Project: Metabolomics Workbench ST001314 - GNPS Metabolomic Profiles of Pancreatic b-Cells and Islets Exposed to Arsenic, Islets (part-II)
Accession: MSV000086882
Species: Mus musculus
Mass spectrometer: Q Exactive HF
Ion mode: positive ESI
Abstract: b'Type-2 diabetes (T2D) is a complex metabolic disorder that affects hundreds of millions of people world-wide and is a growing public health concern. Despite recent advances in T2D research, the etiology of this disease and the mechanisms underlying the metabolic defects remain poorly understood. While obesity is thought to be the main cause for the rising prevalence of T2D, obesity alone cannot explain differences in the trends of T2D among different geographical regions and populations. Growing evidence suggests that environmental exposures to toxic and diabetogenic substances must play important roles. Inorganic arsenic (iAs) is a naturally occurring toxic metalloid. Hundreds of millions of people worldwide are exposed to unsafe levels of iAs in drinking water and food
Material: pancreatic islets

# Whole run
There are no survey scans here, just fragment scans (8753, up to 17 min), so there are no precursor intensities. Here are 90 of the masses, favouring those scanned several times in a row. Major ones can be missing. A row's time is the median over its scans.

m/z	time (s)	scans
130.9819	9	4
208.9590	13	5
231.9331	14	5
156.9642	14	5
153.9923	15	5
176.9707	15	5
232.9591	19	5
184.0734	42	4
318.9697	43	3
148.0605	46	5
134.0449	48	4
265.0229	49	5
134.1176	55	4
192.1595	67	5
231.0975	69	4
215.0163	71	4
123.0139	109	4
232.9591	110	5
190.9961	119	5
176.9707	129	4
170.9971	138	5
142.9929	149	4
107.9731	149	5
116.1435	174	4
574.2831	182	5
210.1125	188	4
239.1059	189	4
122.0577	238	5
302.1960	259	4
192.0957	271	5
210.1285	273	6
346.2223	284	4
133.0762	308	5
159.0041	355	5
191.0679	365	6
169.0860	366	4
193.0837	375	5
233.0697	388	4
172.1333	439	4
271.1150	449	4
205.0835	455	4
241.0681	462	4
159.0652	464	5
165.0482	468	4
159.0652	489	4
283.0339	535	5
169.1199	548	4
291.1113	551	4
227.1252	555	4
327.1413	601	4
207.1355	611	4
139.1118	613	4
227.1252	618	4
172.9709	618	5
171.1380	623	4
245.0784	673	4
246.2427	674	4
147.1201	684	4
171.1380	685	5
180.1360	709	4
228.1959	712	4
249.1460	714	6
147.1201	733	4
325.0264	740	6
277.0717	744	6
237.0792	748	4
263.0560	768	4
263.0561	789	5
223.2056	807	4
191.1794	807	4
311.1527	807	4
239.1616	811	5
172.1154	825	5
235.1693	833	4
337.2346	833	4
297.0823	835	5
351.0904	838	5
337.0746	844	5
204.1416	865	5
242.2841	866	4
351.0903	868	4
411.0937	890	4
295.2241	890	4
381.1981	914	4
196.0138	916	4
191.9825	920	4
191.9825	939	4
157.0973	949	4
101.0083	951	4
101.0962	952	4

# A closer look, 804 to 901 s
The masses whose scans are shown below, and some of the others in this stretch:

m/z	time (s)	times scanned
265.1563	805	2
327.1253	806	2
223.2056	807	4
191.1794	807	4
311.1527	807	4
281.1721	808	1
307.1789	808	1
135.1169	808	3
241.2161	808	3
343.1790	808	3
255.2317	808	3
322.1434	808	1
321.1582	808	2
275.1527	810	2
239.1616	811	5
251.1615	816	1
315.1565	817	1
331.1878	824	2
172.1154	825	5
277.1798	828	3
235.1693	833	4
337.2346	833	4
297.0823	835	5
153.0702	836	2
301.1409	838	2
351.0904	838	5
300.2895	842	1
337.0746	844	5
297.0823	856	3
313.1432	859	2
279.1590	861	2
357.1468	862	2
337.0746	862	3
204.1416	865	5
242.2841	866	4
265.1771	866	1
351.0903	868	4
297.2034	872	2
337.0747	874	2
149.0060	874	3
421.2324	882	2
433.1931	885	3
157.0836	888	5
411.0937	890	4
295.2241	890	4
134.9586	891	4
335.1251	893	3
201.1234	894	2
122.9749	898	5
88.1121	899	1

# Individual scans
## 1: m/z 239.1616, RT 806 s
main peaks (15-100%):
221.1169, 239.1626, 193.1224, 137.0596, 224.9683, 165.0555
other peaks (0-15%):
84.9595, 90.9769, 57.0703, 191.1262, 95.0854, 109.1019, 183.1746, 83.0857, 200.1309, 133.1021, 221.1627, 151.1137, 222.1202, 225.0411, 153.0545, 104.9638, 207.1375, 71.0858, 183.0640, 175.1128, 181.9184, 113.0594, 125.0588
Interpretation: Ion formula probably C12H24NaO3+. This spectrum alone may not be enough to confirm it. Some main peaks are unassigned, so the spectrum may be mixed.

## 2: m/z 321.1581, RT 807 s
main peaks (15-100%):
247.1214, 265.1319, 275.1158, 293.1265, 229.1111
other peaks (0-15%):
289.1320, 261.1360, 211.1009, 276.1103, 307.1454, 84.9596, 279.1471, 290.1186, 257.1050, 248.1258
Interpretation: Mass differences fit C2H4 to 293.1265, CH4O to 289.1320, C2H6O to 275.1158.

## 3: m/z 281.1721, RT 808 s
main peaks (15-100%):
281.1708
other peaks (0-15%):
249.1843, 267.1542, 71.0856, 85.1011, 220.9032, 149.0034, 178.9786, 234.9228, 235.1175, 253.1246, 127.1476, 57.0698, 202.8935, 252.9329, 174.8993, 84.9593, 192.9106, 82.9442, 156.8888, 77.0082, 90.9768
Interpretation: Ion formula probably C14H26NaO4+. This spectrum alone may not be enough to confirm it.

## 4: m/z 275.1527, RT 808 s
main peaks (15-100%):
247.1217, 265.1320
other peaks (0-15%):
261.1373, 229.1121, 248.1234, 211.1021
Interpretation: Reads as metal adduct ion. This scan alone may not settle the call. Confidence 0.71.

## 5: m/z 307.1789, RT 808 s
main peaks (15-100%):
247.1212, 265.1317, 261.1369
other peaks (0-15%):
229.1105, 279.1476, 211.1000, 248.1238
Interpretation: Reads as metal adduct ion. Confidence 0.58.

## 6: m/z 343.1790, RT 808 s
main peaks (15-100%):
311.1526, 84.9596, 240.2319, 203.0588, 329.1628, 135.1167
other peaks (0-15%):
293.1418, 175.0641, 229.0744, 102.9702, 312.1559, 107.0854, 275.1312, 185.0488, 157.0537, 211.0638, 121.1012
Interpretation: Mass differences fit CH4O to 311.1526.

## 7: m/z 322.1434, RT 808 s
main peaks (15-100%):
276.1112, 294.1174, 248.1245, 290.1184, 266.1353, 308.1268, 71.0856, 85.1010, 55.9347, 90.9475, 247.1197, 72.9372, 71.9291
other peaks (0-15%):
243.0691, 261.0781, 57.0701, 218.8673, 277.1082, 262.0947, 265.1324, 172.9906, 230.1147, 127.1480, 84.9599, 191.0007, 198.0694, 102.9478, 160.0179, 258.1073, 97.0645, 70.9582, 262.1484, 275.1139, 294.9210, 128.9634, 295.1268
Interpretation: Not annotated.

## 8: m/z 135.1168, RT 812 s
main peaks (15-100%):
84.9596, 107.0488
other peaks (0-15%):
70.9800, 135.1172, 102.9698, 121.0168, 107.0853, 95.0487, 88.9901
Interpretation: Composition C10H15+; not identified further. This scan alone may not settle the call. Some main peaks are unassigned, so the spectrum may be mixed.

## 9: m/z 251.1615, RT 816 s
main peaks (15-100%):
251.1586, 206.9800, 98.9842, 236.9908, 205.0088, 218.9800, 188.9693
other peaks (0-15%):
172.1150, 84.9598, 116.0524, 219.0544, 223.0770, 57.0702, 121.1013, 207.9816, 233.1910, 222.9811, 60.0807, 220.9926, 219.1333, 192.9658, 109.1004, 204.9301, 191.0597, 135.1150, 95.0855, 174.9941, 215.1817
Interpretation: Unknown.

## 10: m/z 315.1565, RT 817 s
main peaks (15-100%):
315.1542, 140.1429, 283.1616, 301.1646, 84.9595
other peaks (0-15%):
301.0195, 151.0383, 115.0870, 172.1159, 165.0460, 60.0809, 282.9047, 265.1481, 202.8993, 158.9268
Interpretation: No confident match or formula.

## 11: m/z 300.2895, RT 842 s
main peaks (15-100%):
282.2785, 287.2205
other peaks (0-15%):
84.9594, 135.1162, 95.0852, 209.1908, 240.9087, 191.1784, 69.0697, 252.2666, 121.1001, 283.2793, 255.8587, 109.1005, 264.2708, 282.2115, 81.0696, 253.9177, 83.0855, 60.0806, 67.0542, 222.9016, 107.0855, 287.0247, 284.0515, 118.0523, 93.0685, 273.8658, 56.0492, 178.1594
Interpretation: Ion C18H38NO2+, likely [M+H]+ of C18H37NO2; structure open. Confidence 0.75.
Annotated peaks: m/z 282.2785 C18H36NO+ (H2O lost); m/z 135.1162 C10H15+; m/z 121.1001 C9H13+; m/z 109.1005 C8H13+; m/z 107.0855 C8H11+; m/z 95.0852 C7H11+; m/z 83.0855 C6H11+; m/z 81.0696 C6H9+; m/z 69.0697 C5H9+; m/z 67.0542 C5H7+; m/z 60.0806 C3H10N+; m/z 56.0492 C3H6N+

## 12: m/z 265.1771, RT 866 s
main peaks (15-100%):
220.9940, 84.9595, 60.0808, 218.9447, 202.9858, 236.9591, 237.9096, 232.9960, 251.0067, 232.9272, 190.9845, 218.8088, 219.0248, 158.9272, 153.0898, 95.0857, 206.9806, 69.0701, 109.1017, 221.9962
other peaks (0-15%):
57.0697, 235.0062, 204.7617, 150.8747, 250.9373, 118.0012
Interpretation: No annotation.

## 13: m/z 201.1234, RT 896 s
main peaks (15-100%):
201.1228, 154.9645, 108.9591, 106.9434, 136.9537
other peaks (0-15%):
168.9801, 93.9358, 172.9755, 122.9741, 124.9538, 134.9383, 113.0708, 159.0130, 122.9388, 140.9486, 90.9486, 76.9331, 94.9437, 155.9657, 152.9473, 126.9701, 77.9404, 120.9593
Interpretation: Reads as inorganic or metal-containing ion. Confidence 0.80.

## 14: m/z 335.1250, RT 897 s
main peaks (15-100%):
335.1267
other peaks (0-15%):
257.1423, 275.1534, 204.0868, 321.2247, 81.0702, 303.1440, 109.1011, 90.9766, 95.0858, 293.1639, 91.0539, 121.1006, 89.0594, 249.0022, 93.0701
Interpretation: Ion formula probably C19H20NaO4+.

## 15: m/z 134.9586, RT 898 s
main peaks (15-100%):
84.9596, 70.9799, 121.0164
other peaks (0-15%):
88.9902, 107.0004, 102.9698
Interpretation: Reads as inorganic or metal-containing ion. Confidence 0.80.

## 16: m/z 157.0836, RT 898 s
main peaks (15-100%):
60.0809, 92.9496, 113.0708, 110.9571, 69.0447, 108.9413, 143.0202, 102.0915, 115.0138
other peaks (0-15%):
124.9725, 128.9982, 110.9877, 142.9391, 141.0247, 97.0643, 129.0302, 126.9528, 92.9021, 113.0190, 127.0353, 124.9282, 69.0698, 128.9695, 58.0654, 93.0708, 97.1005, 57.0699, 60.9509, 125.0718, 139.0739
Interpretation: No confident match or formula.

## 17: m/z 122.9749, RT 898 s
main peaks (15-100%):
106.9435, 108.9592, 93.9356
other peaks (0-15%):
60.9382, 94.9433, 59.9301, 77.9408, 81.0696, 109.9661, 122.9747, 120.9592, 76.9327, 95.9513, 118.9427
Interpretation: Reads as inorganic or metal-containing ion. Confidence 0.80.

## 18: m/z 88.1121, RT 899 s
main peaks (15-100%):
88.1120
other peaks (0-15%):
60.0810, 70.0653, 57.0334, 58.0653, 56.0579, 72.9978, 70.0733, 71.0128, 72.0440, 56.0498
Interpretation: Ion C5H14N+, likely [M+H]+ of C5H13N; structure open. Confidence 0.89.
Annotated peaks: m/z 88.1120 C5H14N+ precursor; m/z 60.0810 C3H10N+ (C2H4 lost); m/z 58.0653 C3H8N+ (C2H6 lost)
Chance of each structure for C5H13N [M+H]+: 19% N-ethylpropan-1-amine, CCCNCC; 10% N,N-Diethylmethylamine, CCN(C)CC; 4% N-ethylpropan-2-amine, CCNC(C)C; 4% Isoamylamine, CC(C)CCN; 4% Pentylamine, CCCCCN; 59% not listed

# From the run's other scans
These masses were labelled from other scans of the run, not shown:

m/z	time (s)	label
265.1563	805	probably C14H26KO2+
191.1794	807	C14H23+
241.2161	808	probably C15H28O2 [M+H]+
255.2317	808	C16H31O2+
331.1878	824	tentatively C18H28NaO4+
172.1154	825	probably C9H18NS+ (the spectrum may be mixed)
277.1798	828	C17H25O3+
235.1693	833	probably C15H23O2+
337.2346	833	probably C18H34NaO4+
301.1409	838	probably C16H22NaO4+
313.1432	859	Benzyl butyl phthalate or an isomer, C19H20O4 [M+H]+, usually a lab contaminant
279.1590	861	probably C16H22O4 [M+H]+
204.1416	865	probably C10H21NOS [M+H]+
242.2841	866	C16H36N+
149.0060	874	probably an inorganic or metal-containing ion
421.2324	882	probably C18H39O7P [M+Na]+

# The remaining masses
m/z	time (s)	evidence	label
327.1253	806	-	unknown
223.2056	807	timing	probably [M+H-H2O]+ of the molecule that gives 241.2161 (C15H28O2)
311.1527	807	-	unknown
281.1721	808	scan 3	tentatively C14H26NaO4+
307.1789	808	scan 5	probably a metal adduct ion
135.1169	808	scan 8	probably C10H15+ (the spectrum may be mixed)
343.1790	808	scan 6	unknown
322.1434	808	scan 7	unknown
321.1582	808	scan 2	unknown
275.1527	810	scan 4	probably a metal adduct ion
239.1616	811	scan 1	tentatively C12H24NaO3+ (the spectrum may be mixed)
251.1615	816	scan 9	unknown
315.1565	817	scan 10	unknown
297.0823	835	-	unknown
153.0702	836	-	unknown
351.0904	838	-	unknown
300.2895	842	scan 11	probably C18H37NO2 [M+H]+
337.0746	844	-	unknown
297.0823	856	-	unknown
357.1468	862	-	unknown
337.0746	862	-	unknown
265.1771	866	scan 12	unknown
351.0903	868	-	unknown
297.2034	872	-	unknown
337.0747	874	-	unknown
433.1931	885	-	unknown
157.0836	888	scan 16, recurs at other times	unknown (perhaps background, or a peak's tail)
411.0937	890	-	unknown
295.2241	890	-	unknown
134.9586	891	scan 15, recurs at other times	probably an inorganic or metal-containing ion (perhaps background, or a peak's tail)
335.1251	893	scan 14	tentatively C19H20NaO4+
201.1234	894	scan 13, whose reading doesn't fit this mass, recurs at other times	unknown (perhaps background, or a peak's tail)
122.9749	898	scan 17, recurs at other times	probably an inorganic or metal-containing ion (perhaps background, or a peak's tail)
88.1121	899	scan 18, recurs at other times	probably C5H13N [M+H]+ (perhaps background, or a peak's tail)

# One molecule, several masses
- At 808 s, 2 masses probably come from one molecule, C15H28O2: 241.2161 [M+H]+ and 223.2056 [M+H-H2O]+.